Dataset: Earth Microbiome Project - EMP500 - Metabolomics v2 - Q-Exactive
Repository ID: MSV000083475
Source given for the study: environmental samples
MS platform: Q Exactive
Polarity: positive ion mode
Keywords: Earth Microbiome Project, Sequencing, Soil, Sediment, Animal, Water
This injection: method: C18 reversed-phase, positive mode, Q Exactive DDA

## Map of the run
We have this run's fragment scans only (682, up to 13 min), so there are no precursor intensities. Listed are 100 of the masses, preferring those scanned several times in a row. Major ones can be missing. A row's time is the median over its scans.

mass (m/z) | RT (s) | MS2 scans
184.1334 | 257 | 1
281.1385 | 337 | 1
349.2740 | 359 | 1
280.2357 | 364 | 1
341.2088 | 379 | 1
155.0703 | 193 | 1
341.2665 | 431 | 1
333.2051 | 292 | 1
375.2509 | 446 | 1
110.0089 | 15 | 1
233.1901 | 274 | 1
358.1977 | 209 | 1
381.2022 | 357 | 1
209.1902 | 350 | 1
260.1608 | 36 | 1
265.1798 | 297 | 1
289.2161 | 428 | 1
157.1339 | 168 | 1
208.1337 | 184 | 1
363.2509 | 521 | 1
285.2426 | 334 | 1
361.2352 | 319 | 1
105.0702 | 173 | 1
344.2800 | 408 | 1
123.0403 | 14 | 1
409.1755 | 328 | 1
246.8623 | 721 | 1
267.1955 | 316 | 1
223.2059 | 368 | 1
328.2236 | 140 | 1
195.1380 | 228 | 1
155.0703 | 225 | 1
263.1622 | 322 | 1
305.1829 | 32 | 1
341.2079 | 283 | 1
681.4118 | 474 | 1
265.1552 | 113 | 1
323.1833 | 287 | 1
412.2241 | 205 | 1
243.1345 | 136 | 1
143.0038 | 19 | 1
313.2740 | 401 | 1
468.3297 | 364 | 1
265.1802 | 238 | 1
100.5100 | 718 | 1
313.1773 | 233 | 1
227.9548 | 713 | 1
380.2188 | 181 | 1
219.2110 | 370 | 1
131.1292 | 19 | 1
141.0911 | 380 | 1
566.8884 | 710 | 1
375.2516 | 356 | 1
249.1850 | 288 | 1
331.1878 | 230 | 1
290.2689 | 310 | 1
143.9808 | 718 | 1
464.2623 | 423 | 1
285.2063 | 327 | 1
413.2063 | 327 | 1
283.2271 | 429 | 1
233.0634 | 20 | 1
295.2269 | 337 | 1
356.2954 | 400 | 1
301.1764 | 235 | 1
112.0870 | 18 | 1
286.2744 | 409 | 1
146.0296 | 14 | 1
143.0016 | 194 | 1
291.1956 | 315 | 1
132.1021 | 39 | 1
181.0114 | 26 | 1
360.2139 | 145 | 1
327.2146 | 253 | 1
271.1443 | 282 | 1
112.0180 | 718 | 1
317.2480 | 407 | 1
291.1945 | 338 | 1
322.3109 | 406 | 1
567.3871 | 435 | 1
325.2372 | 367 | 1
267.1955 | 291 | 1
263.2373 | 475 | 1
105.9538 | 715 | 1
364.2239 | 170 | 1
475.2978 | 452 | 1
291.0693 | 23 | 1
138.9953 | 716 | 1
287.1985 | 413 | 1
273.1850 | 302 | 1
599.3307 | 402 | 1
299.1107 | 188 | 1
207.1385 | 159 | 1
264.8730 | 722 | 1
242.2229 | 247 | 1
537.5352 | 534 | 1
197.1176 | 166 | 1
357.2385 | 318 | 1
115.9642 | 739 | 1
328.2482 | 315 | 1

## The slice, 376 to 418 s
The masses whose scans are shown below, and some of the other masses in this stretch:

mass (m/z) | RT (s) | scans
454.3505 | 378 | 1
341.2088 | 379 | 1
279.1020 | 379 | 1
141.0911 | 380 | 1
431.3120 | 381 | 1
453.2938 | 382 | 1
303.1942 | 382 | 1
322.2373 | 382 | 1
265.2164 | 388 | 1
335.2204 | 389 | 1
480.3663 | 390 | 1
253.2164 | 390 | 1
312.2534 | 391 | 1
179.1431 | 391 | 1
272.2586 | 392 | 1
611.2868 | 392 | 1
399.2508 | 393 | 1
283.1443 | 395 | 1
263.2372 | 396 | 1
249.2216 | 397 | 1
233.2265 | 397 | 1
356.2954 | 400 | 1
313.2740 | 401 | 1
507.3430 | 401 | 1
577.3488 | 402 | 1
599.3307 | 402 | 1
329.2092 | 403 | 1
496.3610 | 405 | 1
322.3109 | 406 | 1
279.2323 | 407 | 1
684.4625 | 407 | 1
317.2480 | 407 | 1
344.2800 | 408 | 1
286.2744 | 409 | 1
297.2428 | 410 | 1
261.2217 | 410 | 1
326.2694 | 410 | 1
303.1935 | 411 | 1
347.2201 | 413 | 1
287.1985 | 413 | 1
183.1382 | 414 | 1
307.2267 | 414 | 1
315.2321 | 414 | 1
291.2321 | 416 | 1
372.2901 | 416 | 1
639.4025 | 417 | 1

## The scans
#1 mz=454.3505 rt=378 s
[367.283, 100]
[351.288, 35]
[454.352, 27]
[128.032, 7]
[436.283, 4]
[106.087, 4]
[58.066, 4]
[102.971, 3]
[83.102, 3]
Tentative formulas, best first: C24H49NNaO5+, score 0.14. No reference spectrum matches.

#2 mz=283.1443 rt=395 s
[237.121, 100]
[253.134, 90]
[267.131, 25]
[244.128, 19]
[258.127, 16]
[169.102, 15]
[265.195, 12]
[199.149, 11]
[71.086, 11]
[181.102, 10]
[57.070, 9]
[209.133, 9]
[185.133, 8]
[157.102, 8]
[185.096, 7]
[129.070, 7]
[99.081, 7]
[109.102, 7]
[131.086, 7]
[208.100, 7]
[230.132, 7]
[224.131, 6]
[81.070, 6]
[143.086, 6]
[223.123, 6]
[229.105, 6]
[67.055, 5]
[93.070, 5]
Mass differences fit CH2O to 253.134. Small ions: 169.102 C13H13+, 157.102 C12H13+, 143.086 C11H11+, 131.086 C10H11+, 129.070 C10H9+, 109.102 C8H13+, 99.081 C6H11O+, 93.070 C7H9+, 81.070 C6H9+, 71.086 C5H11+, 67.055 C5H7+, 57.070 C4H9+. Formula: undetermined. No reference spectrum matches.

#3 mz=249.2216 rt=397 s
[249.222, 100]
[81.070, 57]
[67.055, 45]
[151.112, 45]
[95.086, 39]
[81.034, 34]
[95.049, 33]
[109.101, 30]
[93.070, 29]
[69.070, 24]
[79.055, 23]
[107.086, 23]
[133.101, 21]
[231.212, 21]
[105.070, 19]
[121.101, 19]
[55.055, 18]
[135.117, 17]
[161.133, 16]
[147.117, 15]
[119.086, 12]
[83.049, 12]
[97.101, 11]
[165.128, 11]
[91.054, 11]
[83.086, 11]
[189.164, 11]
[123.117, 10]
Ion formula C17H29O+; adduct and structure open. Confidence 1.00.
Peaks: 55.055 = C4H7+ (loss of C13H22O); 67.055 = C5H7+ (loss of C12H22O); 69.070 = C5H9+ (loss of C12H20O); 79.055 = C6H7+ (loss of C11H22O); 81.034 = C5H5O+ (loss of C12H24); 81.070 = C6H9+ (loss of C11H20O); 83.049 = C5H7O+ (loss of C12H22); 83.086 = C6H11+ (loss of C11H18O); 91.054 = C7H7+ (loss of C10H22O); 93.070 = C7H9+ (loss of C10H20O); 95.049 = C6H7O+ (loss of C11H22); 95.086 = C7H11+ (loss of C10H18O); 97.101 = C7H13+ (loss of C10H16O); 105.070 = C8H9+ (loss of C9H20O); 107.086 = C8H11+ (loss of C9H18O); 109.101 = C8H13+ (loss of C9H16O); 119.086 = C9H11+ (loss of C8H18O); 121.101 = C9H13+ (loss of C8H16O); 123.117 = C9H15+ (loss of C8H14O); 133.101 = C10H13+ (loss of C7H16O); 135.117 = C10H15+ (loss of C7H14O); 147.117 = C11H15+ (loss of C6H14O); 151.112 = C10H15O+ (loss of C7H14); 161.133 = C12H17+ (loss of C5H12O); 165.128 = C11H17O+ (loss of C6H12); 189.164 = C14H21+ (loss of C3H8O); 231.212 = C17H27+ (loss of H2O); 249.222 = C17H29O+ precursor

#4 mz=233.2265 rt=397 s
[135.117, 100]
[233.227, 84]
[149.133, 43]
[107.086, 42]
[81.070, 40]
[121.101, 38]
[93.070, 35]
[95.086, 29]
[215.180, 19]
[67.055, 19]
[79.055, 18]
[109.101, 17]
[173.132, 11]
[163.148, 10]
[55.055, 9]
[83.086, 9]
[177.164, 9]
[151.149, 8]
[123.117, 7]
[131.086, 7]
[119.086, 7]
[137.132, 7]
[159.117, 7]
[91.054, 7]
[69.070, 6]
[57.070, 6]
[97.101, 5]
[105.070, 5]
Ion formula C17H29+; adduct and structure open. Confidence 1.00.
Peaks: 55.055 = C4H7+ (loss of C13H22); 57.070 = C4H9+ (loss of C13H20); 67.055 = C5H7+ (loss of C12H22); 69.070 = C5H9+ (loss of C12H20); 79.055 = C6H7+ (loss of C11H22); 81.070 = C6H9+ (loss of C11H20); 83.086 = C6H11+ (loss of C11H18); 91.054 = C7H7+ (loss of C10H22); 93.070 = C7H9+ (loss of C10H20); 95.086 = C7H11+ (loss of C10H18); 97.101 = C7H13+ (loss of C10H16); 105.070 = C8H9+ (loss of C9H20); 107.086 = C8H11+ (loss of C9H18); 109.101 = C8H13+ (loss of C9H16); 119.086 = C9H11+ (loss of C8H18); 121.101 = C9H13+ (loss of C8H16); 123.117 = C9H15+ (loss of C8H14); 135.117 = C10H15+ (loss of C7H14); 137.132 = C10H17+ (loss of C7H12); 149.133 = C11H17+ (loss of C6H12); 151.149 = C11H19+ (loss of C6H10); 163.148 = C12H19+ (loss of C5H10); 177.164 = C13H21+ (loss of C4H8); 233.227 = C17H29+ precursor

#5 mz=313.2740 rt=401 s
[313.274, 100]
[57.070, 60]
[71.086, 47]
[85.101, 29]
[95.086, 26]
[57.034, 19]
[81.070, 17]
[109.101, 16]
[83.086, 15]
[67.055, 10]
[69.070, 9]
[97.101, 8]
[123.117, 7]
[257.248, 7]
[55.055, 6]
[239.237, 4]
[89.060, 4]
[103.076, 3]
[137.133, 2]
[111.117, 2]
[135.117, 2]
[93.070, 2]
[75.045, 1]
Ion formula C19H37O3+; adduct and structure open. Confidence 1.00. Class: Glycerolipids.
Peaks: 55.055 = C4H7+; 57.034 = C3H5O+; 57.070 = C4H9+; 67.055 = C5H7+; 69.070 = C5H9+; 71.086 = C5H11+; 81.070 = C6H9+; 83.086 = C6H11+; 85.101 = C6H13+; 95.086 = C7H11+; 97.101 = C7H13+; 103.076 = C5H11O2+; 109.101 = C8H13+; 123.117 = C9H15+ (loss of C10H22O3); 239.237 = C16H31O+ (loss of C3H6O2); 257.248 = C16H33O2+ (loss of C3H4O); 313.274 = C19H37O3+ precursor

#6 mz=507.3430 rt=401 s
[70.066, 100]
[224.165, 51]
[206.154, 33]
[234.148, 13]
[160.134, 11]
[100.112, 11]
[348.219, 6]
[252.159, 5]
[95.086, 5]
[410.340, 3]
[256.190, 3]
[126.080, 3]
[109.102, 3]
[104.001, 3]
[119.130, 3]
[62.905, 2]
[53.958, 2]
Ion formula probably C28H47N2O6+. Confidence 0.56.
Peaks: 70.066 = C4H8N+; 95.086 = C7H11+; 100.112 = C6H14N+; 160.134 = C8H18NO2+; 206.154 = C13H20NO+; 224.165 = C13H22NO2+; 234.148 = C14H20NO2+; 252.159 = C14H22NO3+

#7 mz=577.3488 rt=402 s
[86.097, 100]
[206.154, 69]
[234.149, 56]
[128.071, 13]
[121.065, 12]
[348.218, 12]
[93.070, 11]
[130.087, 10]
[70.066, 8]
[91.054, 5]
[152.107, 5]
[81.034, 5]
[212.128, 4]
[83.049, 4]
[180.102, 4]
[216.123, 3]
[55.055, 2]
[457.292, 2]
Tentative formulas, best first: C31H49N2O8+, score 0.55. If C31H49N2O8+: fragments: 348.218 C20H30NO4+, 234.149 C14H20NO2+, 206.154 C13H20NO+, 152.107 C9H14NO+, 130.087 C6H12NO2+, 128.071 C6H10NO2+, 121.065 C8H9O+, 93.070 C7H9+, 91.054 C7H7+, 86.097 C5H12N+, 81.034 C5H5O+, 70.066 C4H8N+. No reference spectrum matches.

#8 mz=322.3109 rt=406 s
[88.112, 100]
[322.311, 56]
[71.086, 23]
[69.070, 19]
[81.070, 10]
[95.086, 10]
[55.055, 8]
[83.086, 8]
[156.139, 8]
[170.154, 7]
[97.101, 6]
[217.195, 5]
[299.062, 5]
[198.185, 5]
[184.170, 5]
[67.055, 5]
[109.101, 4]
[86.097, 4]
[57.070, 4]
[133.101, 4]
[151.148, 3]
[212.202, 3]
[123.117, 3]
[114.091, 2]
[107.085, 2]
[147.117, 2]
Ion C21H40NO+, likely [M+H]+ of C21H39NO; structure open. Confidence 0.89. Class: Fatty Acyls.
Ranked candidates for C21H39NO [M+H]+: 11% CCCCCC=CCC=CCCCCCC(=O)NCCCCC (in silico); 89% something else
Peaks: 55.055 = C4H7+; 67.055 = C5H7+; 69.070 = C5H9+; 71.086 = C5H11+; 81.070 = C6H9+; 83.086 = C6H11+; 88.112 = C5H14N+; 95.086 = C7H11+; 97.101 = C7H13+; 109.101 = C8H13+; 156.139 = C9H18NO+ (loss of C12H22); 170.154 = C10H20NO+ (loss of C11H20); 184.170 = C11H22NO+ (loss of C10H18); 198.185 = C12H24NO+ (loss of C9H16); 322.311 = C21H40NO+ precursor

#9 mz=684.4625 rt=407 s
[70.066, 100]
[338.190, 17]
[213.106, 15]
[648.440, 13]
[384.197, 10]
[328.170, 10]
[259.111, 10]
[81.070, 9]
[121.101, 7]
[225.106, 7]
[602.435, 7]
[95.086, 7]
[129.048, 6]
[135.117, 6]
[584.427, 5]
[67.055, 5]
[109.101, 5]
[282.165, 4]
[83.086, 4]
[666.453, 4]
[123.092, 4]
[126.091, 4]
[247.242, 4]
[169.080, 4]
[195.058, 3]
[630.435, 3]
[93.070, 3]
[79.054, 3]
Mass differences fit 2 H2O to 648.440. Small ions: 135.117 C10H15+, 121.101 C9H13+, 95.086 C7H11+, 81.070 C6H9+, 70.066 C4H8N+, 67.055 C5H7+. Commonly read as 70.066 (proline immonium), though other structures fit. Tentative formulas, best first: C36H66N3O7S+, score 0.09. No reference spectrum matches.

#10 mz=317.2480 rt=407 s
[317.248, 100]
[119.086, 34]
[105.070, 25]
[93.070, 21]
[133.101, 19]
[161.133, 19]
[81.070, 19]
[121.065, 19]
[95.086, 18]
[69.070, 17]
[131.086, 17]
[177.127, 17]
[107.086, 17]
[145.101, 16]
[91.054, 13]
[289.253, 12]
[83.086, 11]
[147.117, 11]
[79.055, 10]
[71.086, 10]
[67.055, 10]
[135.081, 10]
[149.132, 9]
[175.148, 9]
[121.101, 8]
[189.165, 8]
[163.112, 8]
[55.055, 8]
Ion formula C21H33O2+; adduct and structure open. Confidence 0.99.
Peaks: 55.055 = C4H7+; 67.055 = C5H7+; 69.070 = C5H9+; 71.086 = C5H11+; 79.055 = C6H7+; 81.070 = C6H9+; 83.086 = C6H11+; 91.054 = C7H7+; 93.070 = C7H9+; 95.086 = C7H11+; 105.070 = C8H9+; 107.086 = C8H11+; 119.086 = C9H11+ (loss of C12H22O2); 121.065 = C8H9O+ (loss of C13H24O); 121.101 = C9H13+ (loss of C12H20O2); 131.086 = C10H11+ (loss of C11H22O2); 133.101 = C10H13+ (loss of C11H20O2); 135.081 = C9H11O+ (loss of C12H22O); 145.101 = C11H13+ (loss of C10H20O2); 147.117 = C11H15+ (loss of C10H18O2); 149.132 = C11H17+ (loss of C10H16O2); 161.133 = C12H17+ (loss of C9H16O2); 163.112 = C11H15O+ (loss of C10H18O); 175.148 = C13H19+ (loss of C8H14O2); 177.127 = C12H17O+ (loss of C9H16O); 189.165 = C14H21+ (loss of C7H12O2); 289.253 = C20H33O+ (loss of CO); 317.248 = C21H33O2+ precursor

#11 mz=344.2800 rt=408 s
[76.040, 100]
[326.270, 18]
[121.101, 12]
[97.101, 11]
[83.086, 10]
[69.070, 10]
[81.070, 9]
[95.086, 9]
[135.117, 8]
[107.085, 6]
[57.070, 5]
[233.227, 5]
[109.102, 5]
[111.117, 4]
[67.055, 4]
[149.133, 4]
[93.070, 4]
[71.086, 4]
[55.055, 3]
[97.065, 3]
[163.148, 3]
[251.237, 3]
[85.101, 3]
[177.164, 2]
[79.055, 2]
Ion formula C19H38NO4+; adduct and structure open. Confidence 1.00. Class: Carboxylic acids and derivatives.
Peaks: 57.070 = C4H9+; 69.070 = C5H9+; 76.040 = C2H6NO2+; 81.070 = C6H9+; 83.086 = C6H11+; 95.086 = C7H11+; 97.101 = C7H13+; 107.085 = C8H11+; 109.102 = C8H13+; 111.117 = C8H15+; 121.101 = C9H13+; 135.117 = C10H15+; 233.227 = C17H29+; 326.270 = C19H36NO3+ (loss of H2O)

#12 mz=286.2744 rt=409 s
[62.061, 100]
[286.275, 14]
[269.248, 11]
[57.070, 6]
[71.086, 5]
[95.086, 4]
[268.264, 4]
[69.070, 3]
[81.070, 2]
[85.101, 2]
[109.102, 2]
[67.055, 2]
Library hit: Pentadecanoyl Ethanolamide; C17H35NO2; [M+H]+; CCCCCCCCCCCCCCC(=O)NCCO. The spectrum does not place double bonds or branches. Class: Organic nitrogen compounds > Organonitrogen compounds.
Peaks: 57.070 = C4H9+; 62.061 = C2H8NO+; 67.055 = C5H7+; 69.070 = C5H9+; 71.086 = C5H11+; 81.070 = C6H9+; 85.101 = C6H13+; 95.086 = C7H11+; 109.102 = C8H13+; 268.264 = C17H34NO+ (loss of H2O); 269.248 = C17H33O2+ (loss of NH3); 286.275 = C17H36NO2+ precursor

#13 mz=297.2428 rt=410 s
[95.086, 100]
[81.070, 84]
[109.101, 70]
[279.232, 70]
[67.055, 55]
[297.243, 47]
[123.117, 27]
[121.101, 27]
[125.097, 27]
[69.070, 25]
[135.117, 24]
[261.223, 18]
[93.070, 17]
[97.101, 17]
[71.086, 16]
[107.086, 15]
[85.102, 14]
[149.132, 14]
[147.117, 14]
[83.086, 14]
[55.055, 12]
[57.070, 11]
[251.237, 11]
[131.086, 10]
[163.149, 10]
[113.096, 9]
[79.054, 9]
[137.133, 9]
Ion formula C18H33O3+; adduct and structure open. Confidence 1.00.
Peaks: 55.055 = C4H7+; 57.070 = C4H9+; 67.055 = C5H7+; 69.070 = C5H9+; 71.086 = C5H11+; 79.054 = C6H7+; 81.070 = C6H9+; 83.086 = C6H11+; 85.102 = C6H13+; 93.070 = C7H9+; 95.086 = C7H11+; 97.101 = C7H13+; 107.086 = C8H11+ (loss of C10H22O3); 109.101 = C8H13+ (loss of C10H20O3); 113.096 = C7H13O+ (loss of C11H20O2); 121.101 = C9H13+ (loss of C9H20O3); 123.117 = C9H15+ (loss of C9H18O3); 125.097 = C8H13O+ (loss of C10H20O2); 131.086 = C10H11+; 135.117 = C10H15+ (loss of C8H18O3); 137.133 = C10H17+ (loss of C8H16O3); 147.117 = C11H15+; 149.132 = C11H17+ (loss of C7H16O3); 163.149 = C12H19+ (loss of C6H14O3); 251.237 = C17H31O+ (loss of CH2O2); 261.223 = C18H29O+ (loss of 2 H2O); 279.232 = C18H31O2+ (loss of H2O); 297.243 = C18H33O3+ precursor

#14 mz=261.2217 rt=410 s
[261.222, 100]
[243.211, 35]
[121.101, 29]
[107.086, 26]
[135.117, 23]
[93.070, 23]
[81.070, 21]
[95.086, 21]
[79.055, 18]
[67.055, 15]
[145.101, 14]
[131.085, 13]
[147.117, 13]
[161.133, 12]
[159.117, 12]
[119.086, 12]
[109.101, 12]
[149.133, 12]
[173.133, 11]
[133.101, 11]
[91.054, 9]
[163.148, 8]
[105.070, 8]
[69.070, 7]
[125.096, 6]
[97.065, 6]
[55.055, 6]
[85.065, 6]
Ion formula C18H29O+; adduct and structure open. Confidence 1.00.
Peaks: 55.055 = C4H7+; 67.055 = C5H7+ (loss of C13H22O); 69.070 = C5H9+ (loss of C13H20O); 79.055 = C6H7+ (loss of C12H22O); 81.070 = C6H9+ (loss of C12H20O); 85.065 = C5H9O+ (loss of C13H20); 91.054 = C7H7+ (loss of C11H22O); 93.070 = C7H9+ (loss of C11H20O); 95.086 = C7H11+ (loss of C11H18O); 97.065 = C6H9O+ (loss of C12H20); 105.070 = C8H9+ (loss of C10H20O); 107.086 = C8H11+ (loss of C10H18O); 109.101 = C8H13+ (loss of C10H16O); 119.086 = C9H11+ (loss of C9H18O); 121.101 = C9H13+ (loss of C9H16O); 125.096 = C8H13O+ (loss of C10H16); 131.085 = C10H11+ (loss of C8H18O); 133.101 = C10H13+ (loss of C8H16O); 135.117 = C10H15+ (loss of C8H14O); 145.101 = C11H13+ (loss of C7H16O); 147.117 = C11H15+ (loss of C7H14O); 149.133 = C11H17+ (loss of C7H12O); 159.117 = C12H15+ (loss of C6H14O); 161.133 = C12H17+ (loss of C6H12O); 163.148 = C12H19+ (loss of C6H10O); 173.133 = C13H17+ (loss of C5H12O); 243.211 = C18H27+ (loss of H2O); 261.222 = C18H29O+ precursor

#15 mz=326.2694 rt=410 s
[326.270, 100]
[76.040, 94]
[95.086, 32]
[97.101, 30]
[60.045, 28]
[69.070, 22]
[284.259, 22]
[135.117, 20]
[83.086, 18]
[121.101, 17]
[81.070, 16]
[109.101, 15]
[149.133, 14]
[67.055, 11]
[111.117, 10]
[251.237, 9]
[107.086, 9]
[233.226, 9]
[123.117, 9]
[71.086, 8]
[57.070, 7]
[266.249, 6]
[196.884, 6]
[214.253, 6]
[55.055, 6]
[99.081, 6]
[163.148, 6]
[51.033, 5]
Ion formula C19H36NO3+; adduct and structure open. Confidence 1.00. Class: Carboxylic acids and derivatives.
Peaks: 55.055 = C4H7+; 57.070 = C4H9+; 60.045 = C2H6NO+; 67.055 = C5H7+; 69.070 = C5H9+; 71.086 = C5H11+; 76.040 = C2H6NO2+; 81.070 = C6H9+; 83.086 = C6H11+; 95.086 = C7H11+; 97.101 = C7H13+; 99.081 = C6H11O+; 107.086 = C8H11+; 109.101 = C8H13+; 111.117 = C8H15+; 121.101 = C9H13+; 123.117 = C9H15+; 135.117 = C10H15+ (loss of C9H21NO3); 149.133 = C11H17+ (loss of C8H19NO3); 163.148 = C12H19+ (loss of C7H17NO3); 214.253 = C14H32N+ (loss of C5H4O3); 233.226 = C17H29+ (loss of C2H7NO3); 251.237 = C17H31O+ (loss of C2H5NO2); 284.259 = C17H34NO2+ (loss of C2H2O); 326.270 = C19H36NO3+ precursor

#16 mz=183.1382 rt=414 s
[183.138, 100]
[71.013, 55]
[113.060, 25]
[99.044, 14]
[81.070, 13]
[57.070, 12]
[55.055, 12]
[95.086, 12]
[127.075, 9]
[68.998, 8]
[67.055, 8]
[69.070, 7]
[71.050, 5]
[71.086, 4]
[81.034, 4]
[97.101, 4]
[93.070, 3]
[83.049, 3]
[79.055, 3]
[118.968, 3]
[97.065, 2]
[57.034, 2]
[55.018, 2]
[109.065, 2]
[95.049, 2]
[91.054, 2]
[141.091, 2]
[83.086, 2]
Ion formula C11H19O2+; adduct and structure open. Confidence 1.00.
Peaks: 55.055 = C4H7+ (loss of C7H12O2); 57.070 = C4H9+ (loss of C7H10O2); 67.055 = C5H7+ (loss of C6H12O2); 68.998 = C3HO2+ (loss of C8H18); 69.070 = C5H9+ (loss of C6H10O2); 71.013 = C3H3O2+ (loss of C8H16); 71.050 = C4H7O+ (loss of C7H12O); 71.086 = C5H11+ (loss of C6H8O2); 79.055 = C6H7+ (loss of C5H12O2); 81.034 = C5H5O+ (loss of C6H14O); 81.070 = C6H9+ (loss of C5H10O2); 83.049 = C5H7O+ (loss of C6H12O); 93.070 = C7H9+ (loss of C4H10O2); 95.086 = C7H11+ (loss of C4H8O2); 97.065 = C6H9O+ (loss of C5H10O); 97.101 = C7H13+ (loss of C4H6O2); 99.044 = C5H7O2+ (loss of C6H12); 113.060 = C6H9O2+ (loss of C5H10); 127.075 = C7H11O2+ (loss of C4H8); 183.138 = C11H19O2+ precursor

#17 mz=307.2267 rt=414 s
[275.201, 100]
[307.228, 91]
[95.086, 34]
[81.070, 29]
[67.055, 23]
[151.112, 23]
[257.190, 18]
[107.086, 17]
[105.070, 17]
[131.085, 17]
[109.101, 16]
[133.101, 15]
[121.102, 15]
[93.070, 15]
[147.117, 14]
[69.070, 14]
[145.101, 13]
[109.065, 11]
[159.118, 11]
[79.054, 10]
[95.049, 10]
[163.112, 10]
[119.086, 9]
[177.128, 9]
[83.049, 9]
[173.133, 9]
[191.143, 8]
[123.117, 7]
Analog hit: FA 18:2;O3 | [M+H-2H2O]+ | delta +14.0157 | +CH2. Ion formula C19H31O3+. Likely change: one more CH2 (methylated form or homolog). The scaffold is a hypothesis.
Peaks: 67.055 = C5H7+; 69.070 = C5H9+; 79.054 = C6H7+; 81.070 = C6H9+; 93.070 = C7H9+; 95.049 = C6H7O+; 95.086 = C7H11+; 105.070 = C8H9+; 107.086 = C8H11+; 109.065 = C7H9O+ (loss of C12H22O2); 109.101 = C8H13+ (loss of C11H18O3); 119.086 = C9H11+ (loss of C10H20O3); 121.102 = C9H13+ (loss of C10H18O3); 123.117 = C9H15+ (loss of C10H16O3); 131.085 = C10H11+ (loss of C9H20O3); 133.101 = C10H13+ (loss of C9H18O3); 145.101 = C11H13+ (loss of C8H18O3); 147.117 = C11H15+ (loss of C8H16O3); 151.112 = C10H15O+ (loss of C9H16O2); 159.118 = C12H15+ (loss of C7H16O3); 163.112 = C11H15O+ (loss of C8H16O2); 173.133 = C13H17+ (loss of C6H14O3); 177.128 = C12H17O+ (loss of C7H14O2); 257.190 = C18H25O+; 275.201 = C18H27O2+ (loss of CH4O); 307.228 = C19H31O3+ precursor

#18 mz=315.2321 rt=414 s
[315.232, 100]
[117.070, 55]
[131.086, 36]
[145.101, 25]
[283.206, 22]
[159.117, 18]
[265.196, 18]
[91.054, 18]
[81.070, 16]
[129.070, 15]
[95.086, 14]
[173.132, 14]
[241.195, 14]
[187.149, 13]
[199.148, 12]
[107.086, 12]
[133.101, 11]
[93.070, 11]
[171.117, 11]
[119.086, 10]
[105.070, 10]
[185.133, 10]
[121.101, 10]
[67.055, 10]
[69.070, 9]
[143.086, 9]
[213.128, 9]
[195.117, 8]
Ion formula C21H31O2+; adduct and structure open. Confidence 1.00.
Peaks: 67.055 = C5H7+; 69.070 = C5H9+; 81.070 = C6H9+; 91.054 = C7H7+; 93.070 = C7H9+; 95.086 = C7H11+; 105.070 = C8H9+; 107.086 = C8H11+; 117.070 = C9H9+ (loss of C12H22O2); 119.086 = C9H11+ (loss of C12H20O2); 121.101 = C9H13+ (loss of C12H18O2); 129.070 = C10H9+ (loss of C11H22O2); 131.086 = C10H11+ (loss of C11H20O2); 133.101 = C10H13+ (loss of C11H18O2); 143.086 = C11H11+ (loss of C10H20O2); 145.101 = C11H13+ (loss of C10H18O2); 159.117 = C12H15+ (loss of C9H16O2); 171.117 = C13H15+ (loss of C8H16O2); 173.132 = C13H17+ (loss of C8H14O2); 185.133 = C14H17+ (loss of C7H14O2); 187.149 = C14H19+ (loss of C7H12O2); 199.148 = C15H19+ (loss of C6H12O2); 213.128 = C15H17O+ (loss of C6H14O); 241.195 = C18H25+ (loss of C3H6O2); 265.196 = C20H25+; 283.206 = C20H27O+ (loss of CH4O); 315.232 = C21H31O2+ precursor

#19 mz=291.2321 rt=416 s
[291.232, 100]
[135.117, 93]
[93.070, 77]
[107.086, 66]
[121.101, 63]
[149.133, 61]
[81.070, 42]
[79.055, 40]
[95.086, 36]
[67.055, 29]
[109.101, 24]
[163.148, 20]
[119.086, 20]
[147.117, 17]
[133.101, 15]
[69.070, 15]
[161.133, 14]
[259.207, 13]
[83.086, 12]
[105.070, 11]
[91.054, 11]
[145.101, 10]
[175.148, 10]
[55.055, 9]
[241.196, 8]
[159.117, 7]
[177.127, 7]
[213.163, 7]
Ion formula C19H31O2+; adduct and structure open. Confidence 1.00. Class: Fatty Acyls.
Peaks: 55.055 = C4H7+; 67.055 = C5H7+; 69.070 = C5H9+; 79.055 = C6H7+; 81.070 = C6H9+; 83.086 = C6H11+; 91.054 = C7H7+; 93.070 = C7H9+ (loss of C12H22O2); 95.086 = C7H11+ (loss of C12H20O2); 105.070 = C8H9+ (loss of C11H22O2); 107.086 = C8H11+ (loss of C11H20O2); 109.101 = C8H13+ (loss of C11H18O2); 119.086 = C9H11+ (loss of C10H20O2); 121.101 = C9H13+ (loss of C10H18O2); 133.101 = C10H13+ (loss of C9H18O2); 135.117 = C10H15+ (loss of C9H16O2); 145.101 = C11H13+ (loss of C8H18O2); 147.117 = C11H15+ (loss of C8H16O2); 149.133 = C11H17+ (loss of C8H14O2); 159.117 = C12H15+ (loss of C7H16O2); 161.133 = C12H17+ (loss of C7H14O2); 163.148 = C12H19+ (loss of C7H12O2); 175.148 = C13H19+ (loss of C6H12O2); 177.127 = C12H17O+ (loss of C7H14O); 213.163 = C16H21+; 241.196 = C18H25+; 259.207 = C18H27O+ (loss of CH4O); 291.232 = C19H31O2+ precursor

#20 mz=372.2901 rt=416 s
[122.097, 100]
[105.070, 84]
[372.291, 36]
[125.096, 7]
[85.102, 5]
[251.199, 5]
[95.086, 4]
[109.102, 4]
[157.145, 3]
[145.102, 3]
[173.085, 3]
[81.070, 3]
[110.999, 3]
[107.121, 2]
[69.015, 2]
Ion formula probably C24H38NO2+. Confidence 0.85.
Ranked candidates for C24H39NO3 [M+H-H2O]+: 12% O=C(O)CCCCCCCCCCCCCCC(=O)NCCc1ccccc1 (in silico); 88% something else
Peaks: 85.102 = C6H13+; 95.086 = C7H11+; 105.070 = C8H9+; 122.097 = C8H12N+; 125.096 = C8H13O+; 372.291 = C24H38NO2+ precursor

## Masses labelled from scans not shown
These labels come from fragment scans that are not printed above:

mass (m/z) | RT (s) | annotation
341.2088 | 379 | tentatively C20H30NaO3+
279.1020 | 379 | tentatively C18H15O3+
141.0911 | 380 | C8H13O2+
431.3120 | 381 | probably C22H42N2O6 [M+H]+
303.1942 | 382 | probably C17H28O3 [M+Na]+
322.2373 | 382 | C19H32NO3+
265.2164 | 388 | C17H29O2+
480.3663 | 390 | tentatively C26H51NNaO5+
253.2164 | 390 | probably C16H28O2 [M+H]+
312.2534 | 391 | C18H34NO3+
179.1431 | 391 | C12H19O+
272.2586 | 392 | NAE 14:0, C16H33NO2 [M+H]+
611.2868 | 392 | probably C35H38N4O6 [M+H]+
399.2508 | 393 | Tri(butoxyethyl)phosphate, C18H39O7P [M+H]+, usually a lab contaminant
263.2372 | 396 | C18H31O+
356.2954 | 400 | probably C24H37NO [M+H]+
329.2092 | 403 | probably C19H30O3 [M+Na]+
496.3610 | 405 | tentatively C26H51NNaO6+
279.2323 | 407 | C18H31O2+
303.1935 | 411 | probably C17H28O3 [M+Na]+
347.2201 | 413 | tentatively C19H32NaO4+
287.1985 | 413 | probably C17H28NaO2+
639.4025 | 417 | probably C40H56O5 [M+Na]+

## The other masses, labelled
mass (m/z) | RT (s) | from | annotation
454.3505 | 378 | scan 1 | unknown
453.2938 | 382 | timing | probably [M+Na]+ of the molecule that gives 431.3120 (C22H42N2O6)
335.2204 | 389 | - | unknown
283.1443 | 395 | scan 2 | unknown
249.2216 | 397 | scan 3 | C17H29O+
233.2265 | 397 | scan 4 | C17H29+
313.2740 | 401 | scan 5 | C19H37O3+
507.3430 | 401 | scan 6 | tentatively C28H47N2O6+
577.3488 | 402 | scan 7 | unknown
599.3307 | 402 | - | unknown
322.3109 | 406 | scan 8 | probably C21H39NO [M+H]+
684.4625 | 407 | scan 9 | unknown
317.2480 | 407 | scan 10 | C21H33O2+
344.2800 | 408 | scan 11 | C19H38NO4+
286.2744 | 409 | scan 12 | putatively Pentadecanoyl Ethanolamide or an isomer, C17H35NO2 [M+H]+
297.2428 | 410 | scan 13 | C18H33O3+
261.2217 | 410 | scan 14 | C18H29O+
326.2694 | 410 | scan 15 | C19H36NO3+
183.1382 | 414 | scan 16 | C11H19O2+
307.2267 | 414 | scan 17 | C19H31O3+
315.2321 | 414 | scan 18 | C21H31O2+
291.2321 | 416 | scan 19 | C19H31O2+
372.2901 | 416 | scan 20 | tentatively C24H38NO2+

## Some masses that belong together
- At 381 s, 2 masses probably come from one molecule, C22H42N2O6: 431.3120 [M+H]+ and 453.2938 [M+Na]+.